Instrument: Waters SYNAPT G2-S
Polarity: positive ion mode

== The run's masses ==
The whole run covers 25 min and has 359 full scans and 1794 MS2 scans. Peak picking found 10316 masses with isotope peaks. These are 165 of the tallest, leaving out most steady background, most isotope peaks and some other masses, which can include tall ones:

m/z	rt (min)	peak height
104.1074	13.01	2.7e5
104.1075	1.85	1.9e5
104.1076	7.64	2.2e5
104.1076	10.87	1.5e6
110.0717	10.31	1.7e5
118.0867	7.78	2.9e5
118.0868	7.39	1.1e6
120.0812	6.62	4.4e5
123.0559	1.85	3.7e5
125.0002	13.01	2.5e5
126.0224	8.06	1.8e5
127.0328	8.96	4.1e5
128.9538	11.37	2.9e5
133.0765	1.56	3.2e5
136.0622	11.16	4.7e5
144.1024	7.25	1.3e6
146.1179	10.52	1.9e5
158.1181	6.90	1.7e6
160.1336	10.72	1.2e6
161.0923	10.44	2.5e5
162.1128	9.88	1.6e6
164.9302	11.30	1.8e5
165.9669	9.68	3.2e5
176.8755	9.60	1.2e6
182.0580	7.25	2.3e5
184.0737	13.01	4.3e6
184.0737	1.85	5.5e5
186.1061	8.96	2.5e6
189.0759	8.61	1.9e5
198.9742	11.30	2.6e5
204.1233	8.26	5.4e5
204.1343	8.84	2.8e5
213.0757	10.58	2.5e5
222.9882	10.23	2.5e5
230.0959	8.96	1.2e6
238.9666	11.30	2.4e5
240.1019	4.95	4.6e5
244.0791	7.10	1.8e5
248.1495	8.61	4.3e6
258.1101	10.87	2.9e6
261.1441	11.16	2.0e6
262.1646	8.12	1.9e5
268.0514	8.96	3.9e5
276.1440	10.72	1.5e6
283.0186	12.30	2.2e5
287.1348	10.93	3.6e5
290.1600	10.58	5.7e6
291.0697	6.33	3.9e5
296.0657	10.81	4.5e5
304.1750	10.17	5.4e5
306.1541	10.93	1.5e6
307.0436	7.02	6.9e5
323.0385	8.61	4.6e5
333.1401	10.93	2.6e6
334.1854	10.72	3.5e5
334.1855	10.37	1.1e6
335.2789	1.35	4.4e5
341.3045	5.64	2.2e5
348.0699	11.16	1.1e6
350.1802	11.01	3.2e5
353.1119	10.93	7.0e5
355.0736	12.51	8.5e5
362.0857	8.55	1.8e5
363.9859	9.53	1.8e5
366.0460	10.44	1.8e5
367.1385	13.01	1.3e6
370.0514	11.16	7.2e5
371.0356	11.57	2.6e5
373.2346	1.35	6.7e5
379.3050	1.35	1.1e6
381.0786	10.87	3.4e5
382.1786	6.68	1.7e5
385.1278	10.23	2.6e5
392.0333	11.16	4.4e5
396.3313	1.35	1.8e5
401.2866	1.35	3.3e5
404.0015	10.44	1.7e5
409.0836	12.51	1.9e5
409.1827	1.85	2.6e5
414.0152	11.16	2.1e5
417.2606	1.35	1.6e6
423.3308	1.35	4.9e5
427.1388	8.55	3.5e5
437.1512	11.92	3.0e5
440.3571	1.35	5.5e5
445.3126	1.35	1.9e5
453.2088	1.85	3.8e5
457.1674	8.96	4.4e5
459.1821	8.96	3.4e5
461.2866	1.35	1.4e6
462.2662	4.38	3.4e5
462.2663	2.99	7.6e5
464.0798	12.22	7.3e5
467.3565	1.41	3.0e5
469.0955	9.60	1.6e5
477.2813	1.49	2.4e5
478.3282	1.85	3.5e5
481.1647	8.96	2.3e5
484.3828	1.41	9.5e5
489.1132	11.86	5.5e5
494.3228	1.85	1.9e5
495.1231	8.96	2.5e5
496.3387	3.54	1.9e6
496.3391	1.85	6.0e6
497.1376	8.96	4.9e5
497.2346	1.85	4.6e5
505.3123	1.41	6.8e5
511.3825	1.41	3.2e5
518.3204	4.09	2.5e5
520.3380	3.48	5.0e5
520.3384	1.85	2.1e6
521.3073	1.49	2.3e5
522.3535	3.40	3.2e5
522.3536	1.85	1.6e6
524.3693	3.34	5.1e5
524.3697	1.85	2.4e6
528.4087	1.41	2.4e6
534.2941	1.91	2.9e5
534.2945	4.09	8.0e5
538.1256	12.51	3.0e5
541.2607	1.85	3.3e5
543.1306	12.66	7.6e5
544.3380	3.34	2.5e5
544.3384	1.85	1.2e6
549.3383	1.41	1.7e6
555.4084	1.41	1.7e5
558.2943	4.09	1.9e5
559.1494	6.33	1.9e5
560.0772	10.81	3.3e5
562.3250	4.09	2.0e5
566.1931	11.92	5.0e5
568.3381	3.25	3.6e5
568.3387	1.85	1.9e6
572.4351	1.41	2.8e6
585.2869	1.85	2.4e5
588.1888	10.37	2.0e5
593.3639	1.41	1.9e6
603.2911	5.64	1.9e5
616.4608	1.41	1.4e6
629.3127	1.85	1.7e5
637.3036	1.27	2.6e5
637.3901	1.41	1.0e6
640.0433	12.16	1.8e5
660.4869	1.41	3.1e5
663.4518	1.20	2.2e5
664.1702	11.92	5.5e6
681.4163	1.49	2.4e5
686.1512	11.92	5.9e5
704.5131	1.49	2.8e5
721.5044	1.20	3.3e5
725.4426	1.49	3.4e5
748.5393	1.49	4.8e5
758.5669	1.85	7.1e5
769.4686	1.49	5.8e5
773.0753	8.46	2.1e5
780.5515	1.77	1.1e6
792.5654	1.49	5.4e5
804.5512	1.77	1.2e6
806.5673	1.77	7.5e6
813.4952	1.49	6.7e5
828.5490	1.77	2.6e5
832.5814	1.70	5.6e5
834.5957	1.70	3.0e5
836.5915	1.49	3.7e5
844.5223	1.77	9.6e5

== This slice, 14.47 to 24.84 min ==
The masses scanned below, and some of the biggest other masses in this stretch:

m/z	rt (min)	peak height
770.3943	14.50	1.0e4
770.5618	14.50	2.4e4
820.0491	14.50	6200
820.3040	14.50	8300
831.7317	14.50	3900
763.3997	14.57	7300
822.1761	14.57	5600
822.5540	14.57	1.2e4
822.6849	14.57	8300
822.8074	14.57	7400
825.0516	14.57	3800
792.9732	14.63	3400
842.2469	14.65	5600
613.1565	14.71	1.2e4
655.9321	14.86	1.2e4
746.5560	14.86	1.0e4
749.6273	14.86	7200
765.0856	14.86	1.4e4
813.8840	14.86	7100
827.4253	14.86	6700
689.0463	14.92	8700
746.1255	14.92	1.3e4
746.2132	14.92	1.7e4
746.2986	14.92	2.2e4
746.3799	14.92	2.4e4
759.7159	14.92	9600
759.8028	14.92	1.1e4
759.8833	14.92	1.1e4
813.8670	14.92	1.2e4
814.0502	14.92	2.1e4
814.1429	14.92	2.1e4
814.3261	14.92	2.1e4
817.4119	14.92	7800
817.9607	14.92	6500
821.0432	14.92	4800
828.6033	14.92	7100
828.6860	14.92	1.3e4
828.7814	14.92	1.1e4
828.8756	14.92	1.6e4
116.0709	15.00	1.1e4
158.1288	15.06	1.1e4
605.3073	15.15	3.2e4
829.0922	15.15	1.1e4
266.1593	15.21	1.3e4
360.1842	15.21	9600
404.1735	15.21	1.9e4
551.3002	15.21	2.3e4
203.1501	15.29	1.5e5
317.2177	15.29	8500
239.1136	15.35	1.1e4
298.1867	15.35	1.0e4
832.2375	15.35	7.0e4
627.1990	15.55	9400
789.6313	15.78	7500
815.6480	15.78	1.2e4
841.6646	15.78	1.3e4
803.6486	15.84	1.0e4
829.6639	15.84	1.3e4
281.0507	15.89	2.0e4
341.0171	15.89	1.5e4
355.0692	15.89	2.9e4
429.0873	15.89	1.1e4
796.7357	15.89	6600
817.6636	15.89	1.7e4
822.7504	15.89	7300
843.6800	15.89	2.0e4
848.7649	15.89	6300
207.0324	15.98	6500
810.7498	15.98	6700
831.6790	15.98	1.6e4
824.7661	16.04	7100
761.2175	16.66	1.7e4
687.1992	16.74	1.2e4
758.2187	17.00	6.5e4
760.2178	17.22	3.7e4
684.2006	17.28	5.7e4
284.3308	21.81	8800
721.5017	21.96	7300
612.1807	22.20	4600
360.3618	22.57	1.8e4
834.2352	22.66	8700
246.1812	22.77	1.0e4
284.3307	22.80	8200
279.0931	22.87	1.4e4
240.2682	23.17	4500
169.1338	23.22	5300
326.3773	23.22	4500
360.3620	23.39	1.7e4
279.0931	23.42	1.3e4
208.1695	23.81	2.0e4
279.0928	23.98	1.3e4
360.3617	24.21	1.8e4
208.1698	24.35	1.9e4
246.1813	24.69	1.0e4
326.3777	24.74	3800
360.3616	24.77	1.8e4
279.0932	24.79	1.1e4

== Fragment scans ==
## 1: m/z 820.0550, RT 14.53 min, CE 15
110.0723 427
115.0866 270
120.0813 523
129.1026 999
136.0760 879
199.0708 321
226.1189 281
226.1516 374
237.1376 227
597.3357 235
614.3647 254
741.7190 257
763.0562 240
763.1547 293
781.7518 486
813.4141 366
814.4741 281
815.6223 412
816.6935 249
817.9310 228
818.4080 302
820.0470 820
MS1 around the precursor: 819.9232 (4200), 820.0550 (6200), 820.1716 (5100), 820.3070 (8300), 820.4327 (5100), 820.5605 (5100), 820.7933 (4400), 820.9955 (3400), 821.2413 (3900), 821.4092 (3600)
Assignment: Fragments with one fitting formula: 136.0760 C8H10NO+, 129.1026 C6H13N2O+, 120.0813 C8H10N+, 115.0866 C5H11N2O+. Commonly read as 136.0760 (tyrosine immonium), 120.0813 (phenylalanine immonium), though other structures fit. The spectrum may be mixed.

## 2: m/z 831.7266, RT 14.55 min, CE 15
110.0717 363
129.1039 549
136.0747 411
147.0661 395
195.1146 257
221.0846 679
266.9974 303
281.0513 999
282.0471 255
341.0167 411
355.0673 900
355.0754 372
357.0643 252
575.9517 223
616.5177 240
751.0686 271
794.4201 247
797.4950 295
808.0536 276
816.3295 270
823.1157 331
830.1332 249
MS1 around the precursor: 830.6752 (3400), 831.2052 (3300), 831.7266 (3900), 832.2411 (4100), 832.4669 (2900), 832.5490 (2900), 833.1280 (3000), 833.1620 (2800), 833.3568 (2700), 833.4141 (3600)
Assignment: Fragments with one fitting formula: 110.0717 C5H8N3+. Commonly read as 110.0717 (histidine immonium), though other structures fit. The spectrum may be mixed.

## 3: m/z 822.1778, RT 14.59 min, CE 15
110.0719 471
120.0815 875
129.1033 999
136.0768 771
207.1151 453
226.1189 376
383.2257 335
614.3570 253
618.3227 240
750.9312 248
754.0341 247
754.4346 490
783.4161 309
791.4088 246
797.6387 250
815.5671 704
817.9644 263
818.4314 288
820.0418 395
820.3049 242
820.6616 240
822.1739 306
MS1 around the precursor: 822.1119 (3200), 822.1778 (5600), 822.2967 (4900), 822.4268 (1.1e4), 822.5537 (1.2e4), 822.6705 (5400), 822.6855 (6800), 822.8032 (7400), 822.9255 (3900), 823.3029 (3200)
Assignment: Fragments with one fitting formula: 136.0768 C8H10NO+, 129.1033 C6H13N2O+, 120.0815 C8H10N+. Commonly read as 136.0768 (tyrosine immonium), 120.0815 (phenylalanine immonium), though other structures fit. The spectrum may be mixed.

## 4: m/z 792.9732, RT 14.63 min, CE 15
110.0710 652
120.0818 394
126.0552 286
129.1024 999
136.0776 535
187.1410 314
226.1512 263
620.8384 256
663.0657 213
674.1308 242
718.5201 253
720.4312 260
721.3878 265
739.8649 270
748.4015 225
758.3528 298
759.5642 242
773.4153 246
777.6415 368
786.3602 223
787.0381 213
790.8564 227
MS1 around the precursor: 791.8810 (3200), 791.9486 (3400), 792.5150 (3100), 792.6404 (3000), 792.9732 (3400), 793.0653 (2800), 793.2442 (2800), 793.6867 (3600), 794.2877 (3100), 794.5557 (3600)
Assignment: Fragments with one fitting formula: 120.0818 C8H10N+, 110.0710 C5H8N3+. Commonly read as 120.0818 (phenylalanine immonium), 110.0710 (histidine immonium), though other structures fit. The spectrum may be mixed.

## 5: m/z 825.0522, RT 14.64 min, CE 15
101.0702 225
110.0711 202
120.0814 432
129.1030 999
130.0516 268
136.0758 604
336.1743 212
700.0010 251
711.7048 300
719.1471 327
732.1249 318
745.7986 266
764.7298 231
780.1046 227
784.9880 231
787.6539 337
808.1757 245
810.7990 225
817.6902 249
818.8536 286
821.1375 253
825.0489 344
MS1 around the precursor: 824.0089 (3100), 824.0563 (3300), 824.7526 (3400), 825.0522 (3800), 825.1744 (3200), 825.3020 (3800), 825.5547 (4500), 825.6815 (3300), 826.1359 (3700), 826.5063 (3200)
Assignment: Fragments with one fitting formula: 129.1030 C6H13N2O+, 120.0814 C8H10N+, 110.0711 C5H8N3+. Commonly read as 120.0814 (phenylalanine immonium), 110.0711 (histidine immonium), though other structures fit. The spectrum may be mixed.

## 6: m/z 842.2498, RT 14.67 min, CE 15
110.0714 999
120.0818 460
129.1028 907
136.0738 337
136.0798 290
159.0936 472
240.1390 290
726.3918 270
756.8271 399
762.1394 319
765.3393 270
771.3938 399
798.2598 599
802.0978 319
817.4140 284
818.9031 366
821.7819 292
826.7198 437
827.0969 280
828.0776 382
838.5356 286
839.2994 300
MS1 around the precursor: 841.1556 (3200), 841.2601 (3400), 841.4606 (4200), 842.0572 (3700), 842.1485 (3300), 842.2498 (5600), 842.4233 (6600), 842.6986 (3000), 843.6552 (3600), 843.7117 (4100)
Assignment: Fragments with one fitting formula: 129.1028 C6H13N2O+, 120.0818 C8H10N+, 110.0714 C5H8N3+. Commonly read as 120.0818 (phenylalanine immonium), 110.0714 (histidine immonium), though other structures fit. The spectrum may be mixed.

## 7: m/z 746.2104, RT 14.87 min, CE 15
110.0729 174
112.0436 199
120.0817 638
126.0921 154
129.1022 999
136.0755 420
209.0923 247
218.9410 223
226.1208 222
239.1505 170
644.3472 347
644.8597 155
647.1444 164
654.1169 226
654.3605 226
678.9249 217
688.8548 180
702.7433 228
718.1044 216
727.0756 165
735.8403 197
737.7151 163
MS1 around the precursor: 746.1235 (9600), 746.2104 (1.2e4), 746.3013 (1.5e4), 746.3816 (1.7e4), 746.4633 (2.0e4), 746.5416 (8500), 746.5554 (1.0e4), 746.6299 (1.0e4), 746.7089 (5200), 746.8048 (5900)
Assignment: Likely multiply charged ion. This ion alone may not settle the call. Estimated probability 0.90. The spectrum may be mixed.

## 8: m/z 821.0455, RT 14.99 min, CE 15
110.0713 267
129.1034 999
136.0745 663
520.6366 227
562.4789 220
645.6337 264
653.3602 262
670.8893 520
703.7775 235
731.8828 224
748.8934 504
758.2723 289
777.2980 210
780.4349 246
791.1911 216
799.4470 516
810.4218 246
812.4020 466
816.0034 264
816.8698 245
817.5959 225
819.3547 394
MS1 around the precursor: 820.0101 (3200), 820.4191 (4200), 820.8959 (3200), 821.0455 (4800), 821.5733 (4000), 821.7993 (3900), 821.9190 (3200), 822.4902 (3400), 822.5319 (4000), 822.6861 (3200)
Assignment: Fragments with one fitting formula: 129.1034 C6H13N2O+, 110.0713 C5H8N3+. Commonly read as 110.0713 (histidine immonium), though other structures fit. The spectrum may be mixed.

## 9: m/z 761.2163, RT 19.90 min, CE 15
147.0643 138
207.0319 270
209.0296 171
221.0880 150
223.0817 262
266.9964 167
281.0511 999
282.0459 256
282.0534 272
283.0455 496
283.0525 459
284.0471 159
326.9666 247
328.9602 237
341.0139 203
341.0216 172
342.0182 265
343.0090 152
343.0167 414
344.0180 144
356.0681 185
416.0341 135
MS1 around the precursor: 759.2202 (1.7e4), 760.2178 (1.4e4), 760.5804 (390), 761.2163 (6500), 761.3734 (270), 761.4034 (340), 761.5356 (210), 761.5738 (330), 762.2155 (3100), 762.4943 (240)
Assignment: Likely siloxane background ion. This scan alone may not settle the call. Estimated probability 0.93.

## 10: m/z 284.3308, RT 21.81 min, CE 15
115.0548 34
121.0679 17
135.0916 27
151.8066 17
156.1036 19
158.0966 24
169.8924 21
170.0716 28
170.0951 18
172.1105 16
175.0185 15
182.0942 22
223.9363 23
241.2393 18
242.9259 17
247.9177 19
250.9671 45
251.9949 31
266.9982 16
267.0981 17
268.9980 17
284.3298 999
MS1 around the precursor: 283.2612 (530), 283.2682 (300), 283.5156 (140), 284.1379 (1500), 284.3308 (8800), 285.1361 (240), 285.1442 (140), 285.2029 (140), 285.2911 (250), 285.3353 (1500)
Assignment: No annotation.

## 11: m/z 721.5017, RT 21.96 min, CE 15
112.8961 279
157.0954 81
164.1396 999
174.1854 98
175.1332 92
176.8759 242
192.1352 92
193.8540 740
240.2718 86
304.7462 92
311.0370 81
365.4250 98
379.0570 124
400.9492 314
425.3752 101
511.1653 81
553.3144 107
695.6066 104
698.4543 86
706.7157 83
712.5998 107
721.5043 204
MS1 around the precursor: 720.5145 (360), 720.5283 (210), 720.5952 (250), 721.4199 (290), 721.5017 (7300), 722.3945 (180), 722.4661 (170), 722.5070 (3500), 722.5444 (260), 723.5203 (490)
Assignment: Fragments with one fitting formula: 174.1854 C10H24NO+, 164.1396 C6H18N3O2+.

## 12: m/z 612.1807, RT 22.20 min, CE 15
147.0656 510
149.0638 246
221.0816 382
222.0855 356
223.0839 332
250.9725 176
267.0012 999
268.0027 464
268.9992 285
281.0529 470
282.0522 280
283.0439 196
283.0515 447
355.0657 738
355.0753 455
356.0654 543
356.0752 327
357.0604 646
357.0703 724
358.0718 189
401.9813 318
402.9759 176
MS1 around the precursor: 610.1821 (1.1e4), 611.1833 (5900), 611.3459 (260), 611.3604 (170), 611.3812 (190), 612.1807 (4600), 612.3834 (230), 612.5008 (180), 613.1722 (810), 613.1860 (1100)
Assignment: Likely siloxane background ion. This scan alone may not settle the call. Estimated probability 0.93.

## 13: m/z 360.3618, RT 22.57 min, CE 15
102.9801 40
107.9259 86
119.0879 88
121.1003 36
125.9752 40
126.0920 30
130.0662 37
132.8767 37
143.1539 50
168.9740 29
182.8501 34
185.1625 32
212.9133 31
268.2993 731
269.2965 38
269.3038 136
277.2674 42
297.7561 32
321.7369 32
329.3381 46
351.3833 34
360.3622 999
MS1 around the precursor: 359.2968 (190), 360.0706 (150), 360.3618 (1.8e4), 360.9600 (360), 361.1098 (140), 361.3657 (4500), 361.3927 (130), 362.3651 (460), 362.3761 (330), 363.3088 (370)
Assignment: Ion formula C25H46N+; adduct and structure open.

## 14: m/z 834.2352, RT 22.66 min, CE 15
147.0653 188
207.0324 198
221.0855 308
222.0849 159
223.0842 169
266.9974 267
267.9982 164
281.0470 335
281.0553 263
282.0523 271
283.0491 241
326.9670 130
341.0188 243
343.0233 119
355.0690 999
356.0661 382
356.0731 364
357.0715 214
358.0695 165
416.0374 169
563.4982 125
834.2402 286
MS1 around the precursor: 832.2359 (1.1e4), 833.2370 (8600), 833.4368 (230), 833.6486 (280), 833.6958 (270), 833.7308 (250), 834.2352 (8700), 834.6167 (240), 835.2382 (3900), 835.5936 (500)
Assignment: Likely siloxane background ion. Estimated probability 0.95.

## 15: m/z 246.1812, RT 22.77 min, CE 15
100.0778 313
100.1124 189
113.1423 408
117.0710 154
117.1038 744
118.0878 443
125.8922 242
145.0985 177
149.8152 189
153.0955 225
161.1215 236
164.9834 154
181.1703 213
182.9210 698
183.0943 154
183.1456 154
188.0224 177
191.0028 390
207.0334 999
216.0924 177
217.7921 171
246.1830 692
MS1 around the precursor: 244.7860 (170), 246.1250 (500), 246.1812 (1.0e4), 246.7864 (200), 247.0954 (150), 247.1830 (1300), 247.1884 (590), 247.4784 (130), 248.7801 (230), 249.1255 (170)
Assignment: Fragments with one fitting formula: 100.1124 C6H14N+.

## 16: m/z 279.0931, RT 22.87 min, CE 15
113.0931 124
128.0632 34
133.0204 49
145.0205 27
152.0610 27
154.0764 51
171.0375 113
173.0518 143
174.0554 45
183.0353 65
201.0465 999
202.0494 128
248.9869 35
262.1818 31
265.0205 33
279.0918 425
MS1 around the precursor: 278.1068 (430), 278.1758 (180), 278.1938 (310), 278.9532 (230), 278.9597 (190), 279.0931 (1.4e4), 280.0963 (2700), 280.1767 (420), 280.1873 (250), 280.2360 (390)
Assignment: [M+H]+ of C18H15OP; best candidate, uncertain: Triphenylphosphine oxide, O=P(c1ccccc1)(c1ccccc1)c1ccccc1. This scan alone may not settle the call. Estimated probability 0.52.
Assigned peaks:
  201.0465: C12H10OP+
  279.0918: precursor
Chance of each structure for C18H15OP [M+H]+:
  Triphenylphosphine oxide, O=P(c1ccccc1)(c1ccccc1)c1ccccc1 0.52
  none of these 0.48

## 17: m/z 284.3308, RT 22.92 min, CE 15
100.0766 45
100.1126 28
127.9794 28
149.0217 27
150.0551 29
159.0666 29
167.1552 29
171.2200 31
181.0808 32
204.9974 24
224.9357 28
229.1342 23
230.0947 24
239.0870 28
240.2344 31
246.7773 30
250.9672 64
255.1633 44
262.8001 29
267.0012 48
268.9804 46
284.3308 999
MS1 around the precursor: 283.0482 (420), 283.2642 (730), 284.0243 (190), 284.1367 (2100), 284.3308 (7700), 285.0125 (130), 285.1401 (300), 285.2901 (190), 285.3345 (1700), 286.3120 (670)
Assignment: Fragments with one fitting formula: 100.1126 C6H14N+.

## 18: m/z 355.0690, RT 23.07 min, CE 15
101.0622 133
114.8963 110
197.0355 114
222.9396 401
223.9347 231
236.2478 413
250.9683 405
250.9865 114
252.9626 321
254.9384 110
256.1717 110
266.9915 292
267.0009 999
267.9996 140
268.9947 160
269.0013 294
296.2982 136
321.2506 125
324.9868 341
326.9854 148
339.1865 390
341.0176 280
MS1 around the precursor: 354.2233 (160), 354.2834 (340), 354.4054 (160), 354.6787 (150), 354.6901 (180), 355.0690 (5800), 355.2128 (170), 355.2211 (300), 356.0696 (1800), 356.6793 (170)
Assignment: No confident match or formula.

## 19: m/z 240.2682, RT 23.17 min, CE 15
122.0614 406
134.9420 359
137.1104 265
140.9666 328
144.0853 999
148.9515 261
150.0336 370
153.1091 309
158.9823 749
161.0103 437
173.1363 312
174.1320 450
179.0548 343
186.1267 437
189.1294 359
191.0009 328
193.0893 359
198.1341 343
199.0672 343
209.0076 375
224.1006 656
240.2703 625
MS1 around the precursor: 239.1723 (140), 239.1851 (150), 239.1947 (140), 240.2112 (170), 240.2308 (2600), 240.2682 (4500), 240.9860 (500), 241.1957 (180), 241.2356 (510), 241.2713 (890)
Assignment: Best ion formula, uncertain: C16H34N+. May be an in-source fragment. Some main peaks are unassigned, so the spectrum may be mixed.

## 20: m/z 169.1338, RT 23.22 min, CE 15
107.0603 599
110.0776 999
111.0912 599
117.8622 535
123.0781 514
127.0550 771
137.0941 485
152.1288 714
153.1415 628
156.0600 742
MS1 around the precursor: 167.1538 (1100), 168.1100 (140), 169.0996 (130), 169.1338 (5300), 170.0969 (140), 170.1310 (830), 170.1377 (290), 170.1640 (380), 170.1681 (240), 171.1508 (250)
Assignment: Ion formula C9H17N2O+; adduct and structure open. This scan alone may not settle the call. Some main peaks are unassigned, so the spectrum may be mixed.

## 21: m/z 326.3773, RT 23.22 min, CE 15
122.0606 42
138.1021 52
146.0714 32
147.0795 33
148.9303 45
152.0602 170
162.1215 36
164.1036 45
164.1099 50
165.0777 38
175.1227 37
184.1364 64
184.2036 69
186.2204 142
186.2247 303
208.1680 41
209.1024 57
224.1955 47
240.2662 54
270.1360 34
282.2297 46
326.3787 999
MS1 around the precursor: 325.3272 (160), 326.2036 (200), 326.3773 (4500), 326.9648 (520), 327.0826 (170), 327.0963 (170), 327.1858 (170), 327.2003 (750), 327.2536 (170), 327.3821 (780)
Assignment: Best ion formula, uncertain: C22H48N+.

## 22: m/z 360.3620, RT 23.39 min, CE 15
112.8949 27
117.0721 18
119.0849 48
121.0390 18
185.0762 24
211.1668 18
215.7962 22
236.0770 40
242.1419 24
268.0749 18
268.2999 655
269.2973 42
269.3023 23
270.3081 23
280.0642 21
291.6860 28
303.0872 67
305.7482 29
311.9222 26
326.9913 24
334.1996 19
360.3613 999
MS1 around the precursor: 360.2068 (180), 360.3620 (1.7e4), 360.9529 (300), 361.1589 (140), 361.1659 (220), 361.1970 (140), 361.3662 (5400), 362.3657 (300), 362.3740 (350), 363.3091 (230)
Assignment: Candidate ion formulas, none certain: C25H46N+, score 0.10.

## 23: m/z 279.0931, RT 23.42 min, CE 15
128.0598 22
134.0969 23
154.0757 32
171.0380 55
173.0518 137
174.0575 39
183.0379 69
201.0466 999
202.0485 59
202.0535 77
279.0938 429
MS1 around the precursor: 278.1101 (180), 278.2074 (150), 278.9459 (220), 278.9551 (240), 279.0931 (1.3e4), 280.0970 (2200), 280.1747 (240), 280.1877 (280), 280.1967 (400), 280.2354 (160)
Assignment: [M+H]+ of C18H15OP; best candidate, uncertain: Triphenylphosphine oxide, O=P(c1ccccc1)(c1ccccc1)c1ccccc1. This scan alone may not settle the call. Estimated probability 0.69.
Assigned peaks:
  201.0466: C12H10OP+
  279.0938: precursor
Chance of each structure for C18H15OP [M+H]+:
  Triphenylphosphine oxide, O=P(c1ccccc1)(c1ccccc1)c1ccccc1 0.69
  none of these 0.31

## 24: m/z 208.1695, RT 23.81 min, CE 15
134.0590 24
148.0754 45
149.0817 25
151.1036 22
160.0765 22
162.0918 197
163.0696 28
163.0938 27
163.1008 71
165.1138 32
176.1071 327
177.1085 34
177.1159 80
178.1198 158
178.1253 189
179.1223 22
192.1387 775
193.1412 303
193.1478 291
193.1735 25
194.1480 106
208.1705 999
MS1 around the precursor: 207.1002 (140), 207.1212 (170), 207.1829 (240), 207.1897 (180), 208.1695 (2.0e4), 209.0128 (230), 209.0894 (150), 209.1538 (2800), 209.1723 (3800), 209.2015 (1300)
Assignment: Best ion formula, uncertain: C13H22NO+. This ion alone may not settle the call.

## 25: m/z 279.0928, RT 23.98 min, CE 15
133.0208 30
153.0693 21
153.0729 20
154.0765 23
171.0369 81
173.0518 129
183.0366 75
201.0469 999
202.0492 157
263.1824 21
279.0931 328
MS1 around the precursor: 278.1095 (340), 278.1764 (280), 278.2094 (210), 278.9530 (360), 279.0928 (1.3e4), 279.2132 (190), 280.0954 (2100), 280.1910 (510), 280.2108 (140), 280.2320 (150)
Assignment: [M+H]+ of C18H15OP; best candidate, uncertain: Triphenylphosphine oxide, O=P(c1ccccc1)(c1ccccc1)c1ccccc1. This scan alone may not settle the call. Estimated probability 0.58.
Assigned peaks:
  201.0469: C12H10OP+
  279.0931: precursor
Chance of each structure for C18H15OP [M+H]+:
  Triphenylphosphine oxide, O=P(c1ccccc1)(c1ccccc1)c1ccccc1 0.58
  none of these 0.42

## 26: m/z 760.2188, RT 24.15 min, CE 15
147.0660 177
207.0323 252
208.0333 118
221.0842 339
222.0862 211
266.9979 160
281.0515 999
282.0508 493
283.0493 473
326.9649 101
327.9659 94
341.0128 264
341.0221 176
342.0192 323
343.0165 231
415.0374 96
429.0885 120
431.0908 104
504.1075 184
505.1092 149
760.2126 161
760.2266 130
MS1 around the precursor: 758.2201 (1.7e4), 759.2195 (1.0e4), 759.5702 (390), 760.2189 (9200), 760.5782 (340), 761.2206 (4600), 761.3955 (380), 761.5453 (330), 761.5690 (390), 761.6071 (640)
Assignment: Likely siloxane background ion. Estimated probability 0.95.

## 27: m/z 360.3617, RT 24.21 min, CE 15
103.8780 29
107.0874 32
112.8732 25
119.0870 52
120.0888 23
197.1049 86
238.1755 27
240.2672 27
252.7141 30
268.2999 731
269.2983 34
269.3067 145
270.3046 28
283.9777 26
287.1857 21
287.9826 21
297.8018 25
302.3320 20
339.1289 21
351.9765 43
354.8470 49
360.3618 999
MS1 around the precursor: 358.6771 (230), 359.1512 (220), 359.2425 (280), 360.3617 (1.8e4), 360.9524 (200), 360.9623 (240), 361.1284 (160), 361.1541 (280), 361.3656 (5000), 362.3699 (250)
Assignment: Tentatively Cetalkonium, CCCCCCCCCCCCCCCC[N+](C)(C)Cc1ccccc1 or a related isomer (C25H46N, [M]+). Estimated probability 0.58. Likely class: Benzene and substituted derivatives.
Assigned peaks:
  268.2999: C18H38N+
  360.3618: precursor

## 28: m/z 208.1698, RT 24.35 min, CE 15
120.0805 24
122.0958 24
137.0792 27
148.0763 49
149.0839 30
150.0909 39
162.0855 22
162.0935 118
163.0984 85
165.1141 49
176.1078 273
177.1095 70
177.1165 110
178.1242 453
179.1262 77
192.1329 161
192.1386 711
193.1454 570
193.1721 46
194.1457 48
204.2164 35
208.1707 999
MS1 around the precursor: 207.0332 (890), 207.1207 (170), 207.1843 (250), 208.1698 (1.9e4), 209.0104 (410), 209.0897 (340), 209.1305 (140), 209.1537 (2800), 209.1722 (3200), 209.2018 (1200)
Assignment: Fragments with one fitting formula: 165.1141 C8H13N4+.

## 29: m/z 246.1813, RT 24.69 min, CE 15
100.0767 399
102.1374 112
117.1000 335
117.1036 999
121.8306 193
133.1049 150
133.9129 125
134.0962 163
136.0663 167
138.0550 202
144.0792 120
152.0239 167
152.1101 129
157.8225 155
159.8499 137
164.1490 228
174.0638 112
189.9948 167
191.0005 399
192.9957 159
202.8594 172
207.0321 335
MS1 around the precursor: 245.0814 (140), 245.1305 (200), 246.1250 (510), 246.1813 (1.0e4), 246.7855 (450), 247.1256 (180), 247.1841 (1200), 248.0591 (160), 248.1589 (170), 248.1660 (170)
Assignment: Fragments with one fitting formula: 100.0767 C5H10NO+.

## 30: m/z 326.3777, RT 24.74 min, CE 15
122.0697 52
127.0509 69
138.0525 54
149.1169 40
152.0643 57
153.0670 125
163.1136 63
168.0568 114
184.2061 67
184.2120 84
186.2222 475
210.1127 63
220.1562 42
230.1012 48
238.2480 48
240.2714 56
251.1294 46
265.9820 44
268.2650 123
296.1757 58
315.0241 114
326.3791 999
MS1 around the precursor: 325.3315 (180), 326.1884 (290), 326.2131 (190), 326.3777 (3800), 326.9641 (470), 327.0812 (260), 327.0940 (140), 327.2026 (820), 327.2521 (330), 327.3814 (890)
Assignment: Tentatively Didecyl-dimethylammonium, CCCCCCCCCC[N+](C)(C)CCCCCCCCCC or a related isomer (C22H48N, [M]+).

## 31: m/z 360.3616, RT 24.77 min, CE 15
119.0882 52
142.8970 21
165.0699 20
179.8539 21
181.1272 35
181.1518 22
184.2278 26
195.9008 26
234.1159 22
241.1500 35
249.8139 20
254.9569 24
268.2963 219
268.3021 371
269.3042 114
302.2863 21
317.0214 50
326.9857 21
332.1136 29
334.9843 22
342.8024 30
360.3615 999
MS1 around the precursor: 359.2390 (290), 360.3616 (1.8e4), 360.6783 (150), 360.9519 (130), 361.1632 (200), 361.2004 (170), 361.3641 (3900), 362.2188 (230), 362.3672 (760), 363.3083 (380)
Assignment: Best ion formula, uncertain: C25H46N+.

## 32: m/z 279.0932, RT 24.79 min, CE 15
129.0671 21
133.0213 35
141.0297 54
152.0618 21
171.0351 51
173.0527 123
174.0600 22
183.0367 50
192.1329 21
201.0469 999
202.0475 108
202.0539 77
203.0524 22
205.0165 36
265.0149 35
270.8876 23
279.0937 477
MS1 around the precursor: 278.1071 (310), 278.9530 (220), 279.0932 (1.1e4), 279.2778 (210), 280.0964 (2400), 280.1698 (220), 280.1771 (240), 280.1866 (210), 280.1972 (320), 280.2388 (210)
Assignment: [M+H]+ of C18H15OP; best candidate, uncertain: Triphenylphosphine oxide, O=P(c1ccccc1)(c1ccccc1)c1ccccc1. Estimated probability 0.69. Likely class: Benzene and substituted derivatives.
Assigned peaks:
  201.0469: C12H10OP+
  279.0937: precursor
Chance of each structure for C18H15OP [M+H]+:
  Triphenylphosphine oxide, O=P(c1ccccc1)(c1ccccc1)c1ccccc1 0.69
  none of these 0.31

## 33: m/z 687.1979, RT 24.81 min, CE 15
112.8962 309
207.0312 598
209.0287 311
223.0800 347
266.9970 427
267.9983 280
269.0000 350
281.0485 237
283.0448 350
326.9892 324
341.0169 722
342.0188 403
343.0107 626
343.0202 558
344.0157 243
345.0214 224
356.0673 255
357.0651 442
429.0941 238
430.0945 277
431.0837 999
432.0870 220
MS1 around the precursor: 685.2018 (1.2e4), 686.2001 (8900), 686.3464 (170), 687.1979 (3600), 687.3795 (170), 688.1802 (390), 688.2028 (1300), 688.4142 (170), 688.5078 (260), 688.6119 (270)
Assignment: Likely siloxane background ion. This scan alone may not settle the call. Estimated probability 0.93.

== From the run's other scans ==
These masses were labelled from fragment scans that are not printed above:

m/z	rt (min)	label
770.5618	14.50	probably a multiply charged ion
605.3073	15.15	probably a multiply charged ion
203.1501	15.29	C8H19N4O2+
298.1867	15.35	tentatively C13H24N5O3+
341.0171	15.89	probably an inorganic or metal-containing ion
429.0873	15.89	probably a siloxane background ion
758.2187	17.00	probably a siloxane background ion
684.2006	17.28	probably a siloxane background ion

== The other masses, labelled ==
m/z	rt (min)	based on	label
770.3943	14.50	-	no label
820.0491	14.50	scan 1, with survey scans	probably an isotope peak of 819.7221
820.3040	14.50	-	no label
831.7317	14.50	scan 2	no label
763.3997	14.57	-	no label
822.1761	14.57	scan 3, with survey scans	probably an isotope peak of 821.6790
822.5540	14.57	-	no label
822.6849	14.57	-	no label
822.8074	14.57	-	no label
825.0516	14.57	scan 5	no label
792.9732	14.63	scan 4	no label
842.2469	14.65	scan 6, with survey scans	probably an isotope peak of 841.7333
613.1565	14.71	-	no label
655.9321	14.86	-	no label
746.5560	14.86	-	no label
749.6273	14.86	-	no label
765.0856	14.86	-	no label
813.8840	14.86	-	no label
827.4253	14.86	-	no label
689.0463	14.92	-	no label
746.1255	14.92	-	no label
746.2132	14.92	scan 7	probably a multiply charged ion
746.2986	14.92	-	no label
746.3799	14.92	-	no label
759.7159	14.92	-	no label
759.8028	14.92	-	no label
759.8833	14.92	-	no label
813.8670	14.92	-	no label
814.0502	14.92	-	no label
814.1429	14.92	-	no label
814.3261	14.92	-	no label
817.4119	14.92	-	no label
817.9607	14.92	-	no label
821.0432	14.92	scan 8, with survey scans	probably an isotope peak of 820.7126
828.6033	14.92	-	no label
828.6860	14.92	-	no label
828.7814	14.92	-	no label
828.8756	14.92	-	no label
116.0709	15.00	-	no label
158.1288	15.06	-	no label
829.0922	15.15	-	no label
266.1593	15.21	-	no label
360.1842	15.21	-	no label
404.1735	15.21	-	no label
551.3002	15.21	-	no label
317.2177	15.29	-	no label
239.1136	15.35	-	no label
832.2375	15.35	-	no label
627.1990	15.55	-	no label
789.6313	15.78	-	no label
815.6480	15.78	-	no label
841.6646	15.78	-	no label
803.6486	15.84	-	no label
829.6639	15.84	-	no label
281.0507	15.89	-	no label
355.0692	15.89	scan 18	no label
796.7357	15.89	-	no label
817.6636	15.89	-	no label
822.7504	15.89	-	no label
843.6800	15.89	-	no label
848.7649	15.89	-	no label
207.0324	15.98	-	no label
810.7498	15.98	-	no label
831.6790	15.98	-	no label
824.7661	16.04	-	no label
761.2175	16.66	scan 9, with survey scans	probably an isotope peak of 758.2187
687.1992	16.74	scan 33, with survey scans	probably an isotope peak of 684.2006
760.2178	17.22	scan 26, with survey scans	probably an isotope peak of 758.2187
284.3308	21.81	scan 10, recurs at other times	no label (perhaps background, or a peak's tail)
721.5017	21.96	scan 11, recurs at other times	no label (perhaps background, or a peak's tail)
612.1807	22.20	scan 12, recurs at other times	probably a siloxane background ion (perhaps background, or a peak's tail)
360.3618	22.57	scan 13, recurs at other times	probably C25H46N+ (perhaps background, or a peak's tail)
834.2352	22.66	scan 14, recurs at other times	probably a siloxane background ion (perhaps background, or a peak's tail)
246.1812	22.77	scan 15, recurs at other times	no label (perhaps background, or a peak's tail)
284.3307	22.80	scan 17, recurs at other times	no label (perhaps background, or a peak's tail)
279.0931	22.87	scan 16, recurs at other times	tentatively Triphenylphosphine oxide, C18H15OP [M+H]+, usually a lab contaminant (perhaps background, or a peak's tail)
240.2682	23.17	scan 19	tentatively C16H34N+ (the spectrum may be mixed)
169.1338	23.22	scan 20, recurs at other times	probably C9H17N2O+ (the spectrum may be mixed) (perhaps background, or a peak's tail)
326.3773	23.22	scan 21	tentatively C22H48N+
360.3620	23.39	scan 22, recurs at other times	no label (perhaps background, or a peak's tail)
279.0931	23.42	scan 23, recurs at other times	tentatively Triphenylphosphine oxide, C18H15OP [M+H]+, usually a lab contaminant (perhaps background, or a peak's tail)
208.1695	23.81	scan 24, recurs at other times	tentatively C13H22NO+ (perhaps background, or a peak's tail)
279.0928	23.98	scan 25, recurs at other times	tentatively Triphenylphosphine oxide, C18H15OP [M+H]+, usually a lab contaminant (perhaps background, or a peak's tail)
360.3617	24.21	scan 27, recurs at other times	tentatively Cetalkonium or an isomer, C25H46N [M]+, usually a lab contaminant (perhaps background, or a peak's tail)
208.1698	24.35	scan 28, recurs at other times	no label (perhaps background, or a peak's tail)
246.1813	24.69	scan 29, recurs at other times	no label (perhaps background, or a peak's tail)
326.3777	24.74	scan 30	tentatively Didecyl-dimethylammonium or an isomer, C22H48N [M]+, usually a lab contaminant
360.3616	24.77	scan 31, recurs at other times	tentatively C25H46N+ (perhaps background, or a peak's tail)
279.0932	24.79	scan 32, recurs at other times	tentatively Triphenylphosphine oxide, C18H15OP [M+H]+, usually a lab contaminant (perhaps background, or a peak's tail)